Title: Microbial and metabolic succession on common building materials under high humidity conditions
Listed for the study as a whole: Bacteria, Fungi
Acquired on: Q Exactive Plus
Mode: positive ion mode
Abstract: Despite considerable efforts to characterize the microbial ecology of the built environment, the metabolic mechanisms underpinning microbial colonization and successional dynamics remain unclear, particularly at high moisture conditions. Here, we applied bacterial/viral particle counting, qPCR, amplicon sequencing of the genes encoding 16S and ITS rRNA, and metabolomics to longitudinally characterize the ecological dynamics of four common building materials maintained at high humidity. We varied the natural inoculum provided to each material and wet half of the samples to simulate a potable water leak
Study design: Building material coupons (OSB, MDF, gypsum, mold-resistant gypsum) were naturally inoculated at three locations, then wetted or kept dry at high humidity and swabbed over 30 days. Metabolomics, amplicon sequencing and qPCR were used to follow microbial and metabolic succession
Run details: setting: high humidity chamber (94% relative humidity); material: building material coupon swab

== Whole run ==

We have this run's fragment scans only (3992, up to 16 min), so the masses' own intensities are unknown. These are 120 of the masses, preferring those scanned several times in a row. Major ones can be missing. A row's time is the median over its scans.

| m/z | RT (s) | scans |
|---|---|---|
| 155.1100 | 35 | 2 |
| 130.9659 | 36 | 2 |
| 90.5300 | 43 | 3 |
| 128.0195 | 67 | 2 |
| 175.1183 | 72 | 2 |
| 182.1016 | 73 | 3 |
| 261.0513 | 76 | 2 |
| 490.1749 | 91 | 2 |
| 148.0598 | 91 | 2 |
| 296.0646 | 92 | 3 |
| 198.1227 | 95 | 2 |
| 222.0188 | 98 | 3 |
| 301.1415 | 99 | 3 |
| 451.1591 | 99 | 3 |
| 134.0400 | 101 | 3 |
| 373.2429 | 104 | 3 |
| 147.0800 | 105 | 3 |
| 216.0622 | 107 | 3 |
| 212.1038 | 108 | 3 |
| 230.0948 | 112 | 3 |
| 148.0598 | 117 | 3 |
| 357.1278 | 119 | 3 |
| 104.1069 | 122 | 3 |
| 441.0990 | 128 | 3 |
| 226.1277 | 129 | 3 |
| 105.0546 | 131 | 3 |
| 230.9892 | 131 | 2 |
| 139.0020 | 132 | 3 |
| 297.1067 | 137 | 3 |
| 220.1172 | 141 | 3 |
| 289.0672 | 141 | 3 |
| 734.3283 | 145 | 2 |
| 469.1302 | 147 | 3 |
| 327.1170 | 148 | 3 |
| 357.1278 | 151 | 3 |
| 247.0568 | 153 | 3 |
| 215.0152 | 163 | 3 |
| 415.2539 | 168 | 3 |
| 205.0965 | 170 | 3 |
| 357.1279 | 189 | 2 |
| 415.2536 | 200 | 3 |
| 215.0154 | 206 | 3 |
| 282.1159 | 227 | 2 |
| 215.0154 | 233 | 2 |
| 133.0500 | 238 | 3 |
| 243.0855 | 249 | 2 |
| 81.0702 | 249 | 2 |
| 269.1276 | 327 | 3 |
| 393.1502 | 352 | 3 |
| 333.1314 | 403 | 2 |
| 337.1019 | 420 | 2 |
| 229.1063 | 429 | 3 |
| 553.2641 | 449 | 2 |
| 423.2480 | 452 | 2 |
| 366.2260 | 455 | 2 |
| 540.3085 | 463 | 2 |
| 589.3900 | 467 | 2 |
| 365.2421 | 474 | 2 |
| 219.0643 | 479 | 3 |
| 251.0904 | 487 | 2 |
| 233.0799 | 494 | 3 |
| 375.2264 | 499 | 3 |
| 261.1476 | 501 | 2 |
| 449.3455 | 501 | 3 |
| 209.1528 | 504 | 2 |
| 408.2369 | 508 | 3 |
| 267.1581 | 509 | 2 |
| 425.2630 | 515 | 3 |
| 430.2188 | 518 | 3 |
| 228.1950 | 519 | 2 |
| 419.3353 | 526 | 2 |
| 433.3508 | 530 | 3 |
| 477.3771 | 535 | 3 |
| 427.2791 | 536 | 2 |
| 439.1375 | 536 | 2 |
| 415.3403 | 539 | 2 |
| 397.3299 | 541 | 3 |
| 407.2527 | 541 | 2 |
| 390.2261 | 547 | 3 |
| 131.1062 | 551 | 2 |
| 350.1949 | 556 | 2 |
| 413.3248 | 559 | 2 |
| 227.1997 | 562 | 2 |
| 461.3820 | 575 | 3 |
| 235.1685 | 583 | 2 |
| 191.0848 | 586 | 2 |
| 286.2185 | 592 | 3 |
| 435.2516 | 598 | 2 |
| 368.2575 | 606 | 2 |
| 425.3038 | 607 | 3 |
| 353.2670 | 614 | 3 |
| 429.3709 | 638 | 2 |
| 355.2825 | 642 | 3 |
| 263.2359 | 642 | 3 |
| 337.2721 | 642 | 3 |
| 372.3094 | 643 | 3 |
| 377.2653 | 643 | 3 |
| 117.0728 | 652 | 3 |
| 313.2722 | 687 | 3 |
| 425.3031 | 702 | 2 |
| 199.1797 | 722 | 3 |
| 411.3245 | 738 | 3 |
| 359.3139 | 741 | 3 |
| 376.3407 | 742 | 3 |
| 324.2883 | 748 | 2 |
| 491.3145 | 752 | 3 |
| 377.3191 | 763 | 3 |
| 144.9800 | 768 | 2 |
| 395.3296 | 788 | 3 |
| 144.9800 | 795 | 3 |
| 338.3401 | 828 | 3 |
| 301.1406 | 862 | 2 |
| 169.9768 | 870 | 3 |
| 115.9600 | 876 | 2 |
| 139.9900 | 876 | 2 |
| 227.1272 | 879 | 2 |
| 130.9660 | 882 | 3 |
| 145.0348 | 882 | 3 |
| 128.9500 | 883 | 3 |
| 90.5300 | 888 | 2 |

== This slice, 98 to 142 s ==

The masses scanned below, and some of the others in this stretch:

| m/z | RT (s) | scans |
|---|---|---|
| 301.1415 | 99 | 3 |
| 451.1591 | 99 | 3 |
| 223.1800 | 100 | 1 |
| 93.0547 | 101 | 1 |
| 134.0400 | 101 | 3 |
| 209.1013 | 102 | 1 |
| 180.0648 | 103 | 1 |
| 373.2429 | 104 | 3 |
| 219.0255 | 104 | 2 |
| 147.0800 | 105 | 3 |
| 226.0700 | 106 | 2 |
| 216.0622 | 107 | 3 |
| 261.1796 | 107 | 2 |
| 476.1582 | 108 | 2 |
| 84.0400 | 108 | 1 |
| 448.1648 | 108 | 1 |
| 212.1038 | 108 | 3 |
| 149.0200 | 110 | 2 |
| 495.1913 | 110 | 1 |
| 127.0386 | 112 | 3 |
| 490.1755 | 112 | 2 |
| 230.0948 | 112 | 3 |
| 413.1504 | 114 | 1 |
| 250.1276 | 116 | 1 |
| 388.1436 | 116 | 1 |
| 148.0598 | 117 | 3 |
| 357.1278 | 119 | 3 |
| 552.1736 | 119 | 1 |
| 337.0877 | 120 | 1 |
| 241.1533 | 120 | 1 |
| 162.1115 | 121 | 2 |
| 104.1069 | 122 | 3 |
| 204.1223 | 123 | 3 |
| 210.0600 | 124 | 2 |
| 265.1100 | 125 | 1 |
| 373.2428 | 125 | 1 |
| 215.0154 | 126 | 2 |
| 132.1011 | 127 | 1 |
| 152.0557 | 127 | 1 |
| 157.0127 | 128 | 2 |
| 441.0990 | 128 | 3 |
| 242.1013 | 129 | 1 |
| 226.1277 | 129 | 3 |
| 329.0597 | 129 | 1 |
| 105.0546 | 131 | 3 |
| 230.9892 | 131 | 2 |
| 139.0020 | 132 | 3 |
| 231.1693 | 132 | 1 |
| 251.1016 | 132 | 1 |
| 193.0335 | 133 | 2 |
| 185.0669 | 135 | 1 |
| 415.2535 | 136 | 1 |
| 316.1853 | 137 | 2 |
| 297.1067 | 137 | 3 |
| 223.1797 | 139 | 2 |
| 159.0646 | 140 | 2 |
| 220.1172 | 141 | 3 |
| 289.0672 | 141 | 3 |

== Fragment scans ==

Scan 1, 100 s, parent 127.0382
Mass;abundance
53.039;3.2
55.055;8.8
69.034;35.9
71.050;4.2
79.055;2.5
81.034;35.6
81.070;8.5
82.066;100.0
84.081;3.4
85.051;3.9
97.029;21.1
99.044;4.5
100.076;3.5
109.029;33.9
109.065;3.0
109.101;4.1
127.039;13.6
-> Ion formula C6H7O3+; adduct and structure open. Possibly formed in the source. (p = 0.98).
Peak assignments: 127.039: C6H7O3+ precursor; 109.029: C6H5O2+ (H2O lost); 99.044: C5H7O2+ (CO lost); 97.029: C5H5O2+ (CH2O lost); 81.034: C5H5O+ (CH2O2 lost); 71.050: C4H7O+ (C2O2 lost); 69.034: C4H5O+ (C2H2O2 lost); 55.055: C4H7+ (C2O3 lost)

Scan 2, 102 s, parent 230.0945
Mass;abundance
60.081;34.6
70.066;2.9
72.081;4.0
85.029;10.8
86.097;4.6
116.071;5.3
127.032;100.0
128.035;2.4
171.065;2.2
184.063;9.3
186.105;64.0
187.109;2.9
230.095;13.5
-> Level 2: Ergothioneine | C9H15N3O2S | [M+H]+ | C[N+](C)(C)C(Cc1c[nH]c(=S)[nH]1)C(=O)[O-]. Belongs to Organic acids and derivatives > Carboxylic acids and derivatives.
Peak assignments: 230.095: C9H16N3O2S+ precursor; 186.105: C8H16N3S+ (CO2 lost); 127.032: C5H7N2S+ (C4H9NO2 lost); 60.081: C3H10N+ protonated trimethylamine

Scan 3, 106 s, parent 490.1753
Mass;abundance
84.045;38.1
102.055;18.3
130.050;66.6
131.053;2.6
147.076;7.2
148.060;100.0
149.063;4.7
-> Probably not a sample metabolite as such: magnesium adduct ion, MgC17H30N4O11+. (p = 0.56)

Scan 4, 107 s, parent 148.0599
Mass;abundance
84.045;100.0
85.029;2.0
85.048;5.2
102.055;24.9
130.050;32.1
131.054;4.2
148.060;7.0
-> C5H9NO4, seen as [M+H]+. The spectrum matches glutamic acid, NC(CCC(=O)O)C(=O)O (MSI level 2).
Peak assignments: 148.060: C5H10NO4+ precursor; 130.050: C5H8NO3+ (H2O lost); 102.055: C4H8NO2+ (CH2O2 lost); 85.029: C4H5O2+ (CH5NO2 lost); 84.045: C4H6NO+ (CH2O2 + H2O lost)

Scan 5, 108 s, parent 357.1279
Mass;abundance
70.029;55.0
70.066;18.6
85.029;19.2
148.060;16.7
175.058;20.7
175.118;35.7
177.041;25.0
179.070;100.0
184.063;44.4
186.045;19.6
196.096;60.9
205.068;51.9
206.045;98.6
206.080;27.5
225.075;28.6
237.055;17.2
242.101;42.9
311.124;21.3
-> Ion formula probably C15H21N2O8+. (p = 0.77).
Peak assignments: 311.124: C14H19N2O6+ (CH2O2 lost); 242.101: C11H16NO5+ (C4H5NO3 lost); 206.080: C11H12NO3+ (C4H9NO5 lost); 206.045: C10H8NO4+ (C5H13NO4 lost); 196.096: C10H14NO3+ (C5H7NO5 lost); 184.063: C11H8N2O+•; 179.070: C10H11O3+ (C5H10N2O5 lost); 177.041: C9H7NO3+•; 148.060: C5H10NO4+; 85.029: C4H5O2+; 70.066: C4H8N+; 70.029: C3H4NO+

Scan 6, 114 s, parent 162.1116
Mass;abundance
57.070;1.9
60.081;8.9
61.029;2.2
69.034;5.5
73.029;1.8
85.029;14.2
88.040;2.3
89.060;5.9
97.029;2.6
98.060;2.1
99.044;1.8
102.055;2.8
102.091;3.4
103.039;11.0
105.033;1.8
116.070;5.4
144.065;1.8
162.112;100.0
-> Ion formula C7H16NO3+; adduct and structure open. (p = 1.00).
Peak assignments: 162.112: C7H16NO3+ precursor; 116.070: C5H10NO2+ (C2H6O lost); 103.039: C4H7O3+ (C3H9N lost); 102.091: C5H12NO+ (C2H4O2 lost); 102.055: C4H8NO2+ (C3H8O lost); 99.044: C5H7O2+; 98.060: C5H8NO+; 89.060: C4H9O2+ (C3H7NO lost); 88.040: C3H6NO2+ (C4H10O lost); 85.029: C4H5O2+; 73.029: C3H5O2+ (C4H11NO lost); 69.034: C4H5O+; 61.029: C2H5O2+ (C5H11NO lost); 60.081: C3H10N+ (C4H6O3 lost); 57.070: C4H9+ (C3H7NO3 lost)

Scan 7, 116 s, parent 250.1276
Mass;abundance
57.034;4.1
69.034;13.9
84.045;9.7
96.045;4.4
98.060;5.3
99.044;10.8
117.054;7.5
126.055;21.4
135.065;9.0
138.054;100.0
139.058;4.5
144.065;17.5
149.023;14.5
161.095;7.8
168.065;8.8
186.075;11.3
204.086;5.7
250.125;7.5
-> C10H20NO6+; most likely C10H19NO6 as [M+H]+. No structure assigned. (p = 0.94). Class: Organooxygen compounds.
Peak assignments: 204.086: C8H14NO5+ (C2H6O lost); 186.075: C8H12NO4+; 168.065: C8H10NO3+; 144.065: C6H10NO3+ (C4H10O3 lost); 138.054: C7H8NO2+; 135.065: C5H11O4+ (C5H9NO2 lost); 126.055: C6H8NO2+; 117.054: C5H9O3+ (C5H11NO3 lost); 99.044: C5H7O2+ (C5H13NO4 lost); 98.060: C5H8NO+ (C5H12O5 lost); 96.045: C5H6NO+; 84.045: C4H6NO+ (C6H14O5 lost); 69.034: C4H5O+ (C6H15NO5 lost); 57.034: C3H5O+ (C7H15NO5 lost)

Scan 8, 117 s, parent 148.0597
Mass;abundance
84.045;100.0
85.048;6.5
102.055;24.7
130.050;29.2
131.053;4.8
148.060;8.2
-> glutamic acid, C5H9NO4, [M+H]+, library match (level 2). SMILES NC(CCC(=O)O)C(=O)O.
Peak assignments: 148.060: C5H10NO4+ precursor; 130.050: C5H8NO3+ (H2O lost); 102.055: C4H8NO2+ (CH2O2 lost); 84.045: C4H6NO+ (CH2O2 + H2O lost)

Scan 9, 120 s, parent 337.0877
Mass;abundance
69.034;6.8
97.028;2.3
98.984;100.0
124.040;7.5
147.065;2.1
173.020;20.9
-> C9H22O11P+; most likely C9H21O11P as [M+H]+. No structure assigned. (p = 0.94).
Peak assignments: 173.020: C3H10O6P+ (C6H12O5 lost); 98.984: H4O4P+; 69.034: C4H5O+
Possible structures for C9H21O11P [M+H]+ (probability): O=P(O)(OCC(O)CO)OCC(O)C(O)C(O)C(O)CO (in silico): 0.17; something else: 0.83

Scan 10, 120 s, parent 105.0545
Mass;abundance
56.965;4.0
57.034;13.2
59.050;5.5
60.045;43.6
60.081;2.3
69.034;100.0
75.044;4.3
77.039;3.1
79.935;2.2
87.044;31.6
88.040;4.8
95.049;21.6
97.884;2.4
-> C4H9O3+; most likely C4H8O3 as [M+H]+. No structure assigned. (p = 0.96).
Peak assignments: 87.044: C4H7O2+ (H2O lost); 75.044: C3H7O2+ (CH2O lost); 69.034: C4H5O+ (2 H2O lost); 59.050: C3H7O+ (CH2O2 lost); 57.034: C3H5O+ (CH4O2 lost)

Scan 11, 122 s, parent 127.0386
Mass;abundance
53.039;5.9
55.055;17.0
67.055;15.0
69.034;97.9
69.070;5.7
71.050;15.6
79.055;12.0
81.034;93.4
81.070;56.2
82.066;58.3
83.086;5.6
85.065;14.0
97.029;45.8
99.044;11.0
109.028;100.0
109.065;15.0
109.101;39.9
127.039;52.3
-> Ion formula C6H7O3+; adduct and structure open. Possibly formed in the source. (p = 0.98).
Peak assignments: 127.039: C6H7O3+ precursor; 109.028: C6H5O2+ (H2O lost); 99.044: C5H7O2+ (CO lost); 97.029: C5H5O2+ (CH2O lost); 81.034: C5H5O+ (CH2O2 lost); 71.050: C4H7O+ (C2O2 lost); 69.034: C4H5O+ (C2H2O2 lost); 55.055: C4H7+ (C2O3 lost); 53.039: C4H5+ (C2H2O3 lost)

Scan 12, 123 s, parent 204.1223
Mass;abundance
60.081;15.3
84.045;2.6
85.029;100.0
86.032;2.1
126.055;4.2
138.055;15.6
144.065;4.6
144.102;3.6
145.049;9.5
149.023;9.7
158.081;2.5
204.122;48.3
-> [M]+ of Acetylcarnitine (C9H18NO4); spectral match. C(C(=O)O)C(C[N+](C)(C)C)OC(C)=O No standard was run, so an isomer is possible.
Peak assignments: 204.122: C9H18NO4+ precursor; 145.049: C6H9O4+ from *CC(CC(=O)O)OC(C)=O; 144.102: C7H14NO2+ (C2H4O2 lost); 85.029: C4H5O2+ acylcarnitine marker; 60.081: C3H10N+ protonated trimethylamine

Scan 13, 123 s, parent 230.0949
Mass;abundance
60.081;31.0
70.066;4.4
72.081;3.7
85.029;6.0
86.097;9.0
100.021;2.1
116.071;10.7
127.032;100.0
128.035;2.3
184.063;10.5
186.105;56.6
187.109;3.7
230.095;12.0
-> Ion formula C9H16N3O2S+; adduct and structure open. (p = 1.00). Class: Carboxylic acids and derivatives.
Peak assignments: 230.095: C9H16N3O2S+ precursor; 186.105: C8H16N3S+ (CO2 lost); 127.032: C5H7N2S+ (C4H9NO2 lost); 116.071: C5H10NO2+ (C4H6N2S lost); 86.097: C5H12N+ (C4H4N2O2S lost); 85.029: C4H5O2+ (C5H11N3S lost); 70.066: C4H8N+ (C5H8N2O2S lost); 60.081: C3H10N+ (C6H6N2O2S lost)

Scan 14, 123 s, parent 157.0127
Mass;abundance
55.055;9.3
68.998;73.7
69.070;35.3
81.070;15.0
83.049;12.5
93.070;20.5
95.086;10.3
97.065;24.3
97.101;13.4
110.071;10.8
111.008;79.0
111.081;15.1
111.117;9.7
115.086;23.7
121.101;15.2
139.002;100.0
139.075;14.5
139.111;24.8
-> Ion formula C6H5O5+; adduct and structure open. Possibly formed in the source. (p = 1.00).
Peak assignments: 111.008: C5H3O3+ (CH2O2 lost); 68.998: C3HO2+ (C3H4O3 lost)

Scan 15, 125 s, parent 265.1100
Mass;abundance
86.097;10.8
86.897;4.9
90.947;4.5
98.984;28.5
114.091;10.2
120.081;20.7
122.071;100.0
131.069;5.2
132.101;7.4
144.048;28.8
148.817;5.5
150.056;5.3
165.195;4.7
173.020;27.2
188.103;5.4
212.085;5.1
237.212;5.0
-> Ion formula probably C12H17N4OS+. (p = 0.67).
Peak assignments: 212.085: C9H14N3OS+ (C3H3N lost); 144.048: C6H10NOS+ (C6H7N3 lost); 122.071: C6H8N3+ (C6H9NOS lost); 120.081: C8H10N+ (C4H7N3OS lost); 114.091: C6H12NO+ (C6H5N3S lost); 86.097: C5H12N+ (C7H5N3OS lost)

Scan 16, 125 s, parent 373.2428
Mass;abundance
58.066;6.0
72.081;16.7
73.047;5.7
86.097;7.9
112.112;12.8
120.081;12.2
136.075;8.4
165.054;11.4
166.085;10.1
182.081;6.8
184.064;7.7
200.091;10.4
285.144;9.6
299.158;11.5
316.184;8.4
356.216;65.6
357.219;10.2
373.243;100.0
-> C17H33N4O5+; most likely C17H32N4O5 as [M+H]+. No structure assigned. (p = 0.94). Class: Carboxylic acids and derivatives.
Peak assignments: 373.243: C17H33N4O5+ precursor; 356.216: C17H30N3O5+ (NH3 lost); 285.144: C13H21N2O5+ (C4H12N2 lost); 200.091: C9H14NO4+ (C8H19N3O lost); 184.064: C11H8N2O+•; 182.081: C9H12NO3+ (C8H21N3O2 lost); 166.085: C9H12NO2+; 165.054: C9H9O3+; 136.075: C8H10NO+; 120.081: C8H10N+; 112.112: C7H14N+; 86.097: C5H12N+; 72.081: C4H10N+; 58.066: C3H8N+
Possible structures for C17H32N4O5 [M+H]+ (probability): Kojistatin A, CCC(C)C(NC(=O)C1OC1C(=O)O)C(=O)NCCCCNCCCN: 0.23; CC(C)CC(NC(=O)C1OC1C(=O)O)C(=O)N(CCCN)CCCCN: 0.06; CC(C)CC(NC(=O)C1OC1C(=O)O)C(=O)NCCCCNCCCN (in silico): 0.03; something else: 0.68

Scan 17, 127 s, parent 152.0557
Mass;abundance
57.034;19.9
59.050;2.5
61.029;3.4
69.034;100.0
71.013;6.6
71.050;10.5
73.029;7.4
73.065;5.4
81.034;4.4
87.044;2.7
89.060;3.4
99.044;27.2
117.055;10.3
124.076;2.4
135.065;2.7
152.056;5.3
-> Ion formula C5H6N5O+; adduct and structure open. (p = 0.94)

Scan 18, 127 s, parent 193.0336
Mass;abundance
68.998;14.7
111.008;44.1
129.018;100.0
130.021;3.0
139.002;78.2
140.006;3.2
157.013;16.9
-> Putatively Citric acid (C6H8O7, [M+H]+): O=C(O)CC(O)(CC(=O)O)C(=O)O Isomers are not excluded.
Peak assignments: 157.013: C6H5O5+ (2 H2O lost); 129.018: C5H5O4+ (CH2O2 + H2O lost); 111.008: C5H3O3+; 68.998: C3HO2+ (C3H8O5 lost)

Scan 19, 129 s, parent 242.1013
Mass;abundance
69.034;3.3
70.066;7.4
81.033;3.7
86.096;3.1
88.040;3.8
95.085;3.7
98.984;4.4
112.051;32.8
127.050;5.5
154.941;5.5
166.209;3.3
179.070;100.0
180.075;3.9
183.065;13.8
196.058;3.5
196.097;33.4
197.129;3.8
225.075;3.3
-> C11H16NO5+; most likely C11H15NO5 as [M+H]+. No structure assigned. (p = 0.97). Class: Carboxylic acids and derivatives.
Peak assignments: 196.097: C10H14NO3+ (CH2O2 lost); 183.065: C9H11O4+ (C2H5NO lost); 179.070: C10H11O3+ (CH5NO2 lost); 70.066: C4H8N+ (C7H8O5 lost)

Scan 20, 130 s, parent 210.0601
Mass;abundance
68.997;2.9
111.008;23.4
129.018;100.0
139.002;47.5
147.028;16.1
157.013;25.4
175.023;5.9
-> [M+NH4]+ of Citric acid (C6H8O7); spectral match. C(C(=O)O)C(O)(CC(=O)O)C(=O)O Isomers are not excluded.
Peak assignments: 175.023: C6H7O6+ (H2O + NH3 lost); 157.013: C6H5O5+ (2 H2O + NH3 lost); 147.028: C5H7O5+ (CH5NO2 lost); 129.018: C5H5O4+; 111.008: C5H3O3+; 68.997: C3HO2+

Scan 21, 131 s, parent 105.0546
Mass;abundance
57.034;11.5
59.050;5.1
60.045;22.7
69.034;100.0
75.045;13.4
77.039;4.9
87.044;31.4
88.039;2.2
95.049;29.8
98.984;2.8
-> C4H9O3+; most likely C4H8O3 as [M+H]+. No structure assigned. (p = 0.96).
Peak assignments: 87.044: C4H7O2+ (H2O lost); 75.045: C3H7O2+ (CH2O lost); 69.034: C4H5O+ (2 H2O lost); 59.050: C3H7O+ (CH2O2 lost); 57.034: C3H5O+ (CH4O2 lost)

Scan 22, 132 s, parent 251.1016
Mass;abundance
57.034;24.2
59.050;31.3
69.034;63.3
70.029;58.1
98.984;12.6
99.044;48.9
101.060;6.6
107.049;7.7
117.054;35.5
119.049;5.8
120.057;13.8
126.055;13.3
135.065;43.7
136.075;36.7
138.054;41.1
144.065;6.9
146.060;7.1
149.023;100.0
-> Ion formula C12H15N2O4+; adduct and structure open. (p = 0.98).
Peak assignments: 149.023: C8H5O3+ (C4H10N2O lost); 146.060: C9H8NO+ (C3H7NO3 lost); 144.065: C6H10NO3+ (C6H5NO lost); 138.054: C7H8NO2+ (C5H7NO2 lost); 136.075: C8H10NO+ (C4H5NO3 lost); 135.065: C5H11O4+ (C7H4N2 lost); 126.055: C6H8NO2+ (C6H7NO2 lost); 120.057: C8H8O+•; 119.049: C8H7O+ (C4H8N2O3 lost); 117.054: C5H9O3+ (C7H6N2O lost); 107.049: C7H7O+ (C5H8N2O3 lost); 101.060: C5H9O2+ (C7H6N2O2 lost); 99.044: C5H7O2+ (C7H8N2O2 lost); 70.029: C3H4NO+ (C9H11NO3 lost); 69.034: C4H5O+ (C8H10N2O3 lost); 59.050: C3H7O+ (C9H8N2O3 lost); 57.034: C3H5O+ (C9H10N2O3 lost)

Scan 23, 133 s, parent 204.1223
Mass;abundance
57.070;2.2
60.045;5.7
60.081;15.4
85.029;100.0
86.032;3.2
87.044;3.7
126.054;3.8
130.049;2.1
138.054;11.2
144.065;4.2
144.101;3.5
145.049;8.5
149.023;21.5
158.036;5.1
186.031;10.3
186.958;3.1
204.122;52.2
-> Ion formula C9H18NO4+; adduct and structure open. (p = 1.00).
Peak assignments: 204.122: C9H18NO4+ precursor; 145.049: C6H9O4+ (C3H9N lost); 144.065: C6H10NO3+ (C3H8O lost); 138.054: C7H8NO2+; 85.029: C4H5O2+ (C5H13NO2 lost); 60.081: C3H10N+ (C6H8O4 lost); 60.045: C2H6NO+ (C7H12O3 lost)
Possible structures for C9H18NO4 [M+H]+ (probability): Acetylcarnitine, CC(=O)OC(CC(=O)O)C[N+](C)(C)C: 0.17; something else: 0.83

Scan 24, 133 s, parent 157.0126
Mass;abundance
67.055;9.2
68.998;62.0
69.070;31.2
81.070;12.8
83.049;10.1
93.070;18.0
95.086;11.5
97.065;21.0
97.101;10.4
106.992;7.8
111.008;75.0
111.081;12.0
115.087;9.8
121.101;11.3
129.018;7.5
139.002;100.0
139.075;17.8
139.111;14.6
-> Ion formula C6H5O5+; adduct and structure open. Possibly formed in the source. (p = 1.00).
Peak assignments: 129.018: C5H5O4+ (CO lost); 111.008: C5H3O3+ (CH2O2 lost); 68.998: C3HO2+ (C3H4O3 lost)

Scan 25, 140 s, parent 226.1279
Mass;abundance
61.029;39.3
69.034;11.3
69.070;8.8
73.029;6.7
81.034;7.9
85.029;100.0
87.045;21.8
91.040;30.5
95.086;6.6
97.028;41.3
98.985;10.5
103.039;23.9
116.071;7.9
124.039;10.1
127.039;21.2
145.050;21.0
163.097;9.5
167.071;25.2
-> C8H20NO6+; most likely C8H16O6 as [M+NH4]+. No structure assigned. (p = 0.95). Class: Organooxygen compounds.
Peak assignments: 163.097: C7H15O4+ (CH5NO2 lost); 145.050: C6H9O4+; 127.039: C6H7O3+; 103.039: C4H7O3+; 97.028: C5H5O2+; 95.086: C7H11+; 91.040: C3H7O3+ (C5H13NO3 lost); 87.045: C4H7O2+; 85.029: C4H5O2+; 81.034: C5H5O+; 73.029: C3H5O2+; 69.070: C5H9+; 69.034: C4H5O+; 61.029: C2H5O2+ (C6H15NO4 lost)
Possible structures for C8H16O6 [M+NH4]+ (probability): Eleutheroside C, CCOC1OC(CO)C(O)C(O)C1O: 0.44; Ethyl beta-d-galactofuranoside, CCOC1OC(C(O)CO)C(O)C1O: 0.05; something else: 0.51

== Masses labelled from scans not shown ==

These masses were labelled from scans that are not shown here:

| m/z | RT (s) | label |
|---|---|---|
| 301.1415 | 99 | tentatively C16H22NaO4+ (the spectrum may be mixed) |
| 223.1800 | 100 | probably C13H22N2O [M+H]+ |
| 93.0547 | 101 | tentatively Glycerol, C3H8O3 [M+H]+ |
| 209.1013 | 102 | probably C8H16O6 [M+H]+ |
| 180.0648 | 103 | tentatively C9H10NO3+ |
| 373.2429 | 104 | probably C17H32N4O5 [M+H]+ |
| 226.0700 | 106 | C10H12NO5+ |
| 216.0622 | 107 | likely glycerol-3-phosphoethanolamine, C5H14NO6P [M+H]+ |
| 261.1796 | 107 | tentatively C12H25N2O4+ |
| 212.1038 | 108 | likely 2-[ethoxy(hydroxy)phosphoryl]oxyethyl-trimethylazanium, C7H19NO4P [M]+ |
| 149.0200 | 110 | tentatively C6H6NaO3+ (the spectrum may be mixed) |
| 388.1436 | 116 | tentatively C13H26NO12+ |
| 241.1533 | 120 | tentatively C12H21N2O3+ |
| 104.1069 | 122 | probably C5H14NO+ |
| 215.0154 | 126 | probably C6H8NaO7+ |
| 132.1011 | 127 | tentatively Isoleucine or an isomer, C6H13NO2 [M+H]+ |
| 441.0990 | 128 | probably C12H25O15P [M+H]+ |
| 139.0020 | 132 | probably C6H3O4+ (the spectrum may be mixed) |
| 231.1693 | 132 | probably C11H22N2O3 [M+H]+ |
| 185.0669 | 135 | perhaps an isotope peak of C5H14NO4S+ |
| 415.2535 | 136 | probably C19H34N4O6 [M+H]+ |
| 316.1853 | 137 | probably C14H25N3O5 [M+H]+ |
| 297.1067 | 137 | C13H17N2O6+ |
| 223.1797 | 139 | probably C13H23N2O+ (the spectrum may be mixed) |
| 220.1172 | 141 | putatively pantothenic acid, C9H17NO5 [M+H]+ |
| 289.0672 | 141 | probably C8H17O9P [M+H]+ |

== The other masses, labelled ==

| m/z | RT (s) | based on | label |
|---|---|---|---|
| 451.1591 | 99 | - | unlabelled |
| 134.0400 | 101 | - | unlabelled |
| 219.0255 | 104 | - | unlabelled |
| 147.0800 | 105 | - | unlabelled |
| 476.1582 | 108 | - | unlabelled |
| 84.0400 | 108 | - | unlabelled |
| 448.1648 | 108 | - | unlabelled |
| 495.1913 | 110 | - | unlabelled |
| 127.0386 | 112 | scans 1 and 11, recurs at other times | C6H7O3+ (perhaps background, or a peak's tail) |
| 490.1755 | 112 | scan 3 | probably a magnesium adduct ion |
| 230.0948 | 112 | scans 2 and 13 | putatively Ergothioneine, C9H15N3O2S [M+H]+ |
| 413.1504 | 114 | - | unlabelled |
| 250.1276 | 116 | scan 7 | probably C10H19NO6 [M+H]+ |
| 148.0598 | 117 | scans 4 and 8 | putatively glutamic acid, C5H9NO4 [M+H]+ |
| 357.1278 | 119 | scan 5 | tentatively C15H21N2O8+ |
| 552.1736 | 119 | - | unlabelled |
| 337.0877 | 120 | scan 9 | probably C9H21O11P [M+H]+ |
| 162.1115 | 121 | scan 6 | C7H16NO3+ |
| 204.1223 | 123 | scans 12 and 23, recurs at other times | putatively Acetylcarnitine, C9H18NO4 [M]+ (perhaps background, or a peak's tail) |
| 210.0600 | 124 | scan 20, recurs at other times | putatively Citric acid, C6H8O7 [M+NH4]+ (perhaps background, or a peak's tail) |
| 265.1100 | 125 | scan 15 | tentatively C12H17N4OS+ |
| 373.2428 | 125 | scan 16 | probably C17H32N4O5 [M+H]+ |
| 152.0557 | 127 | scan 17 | C5H6N5O+ |
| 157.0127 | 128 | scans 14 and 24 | C6H5O5+ |
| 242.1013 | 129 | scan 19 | probably C11H15NO5 [M+H]+ |
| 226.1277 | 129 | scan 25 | probably C8H16O6 [M+NH4]+ |
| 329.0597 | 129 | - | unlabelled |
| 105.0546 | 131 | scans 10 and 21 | probably C4H8O3 [M+H]+ |
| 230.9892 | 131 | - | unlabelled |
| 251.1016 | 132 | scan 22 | C12H15N2O4+ |
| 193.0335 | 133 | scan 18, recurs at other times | putatively Citric acid, C6H8O7 [M+H]+ (perhaps background, or a peak's tail) |
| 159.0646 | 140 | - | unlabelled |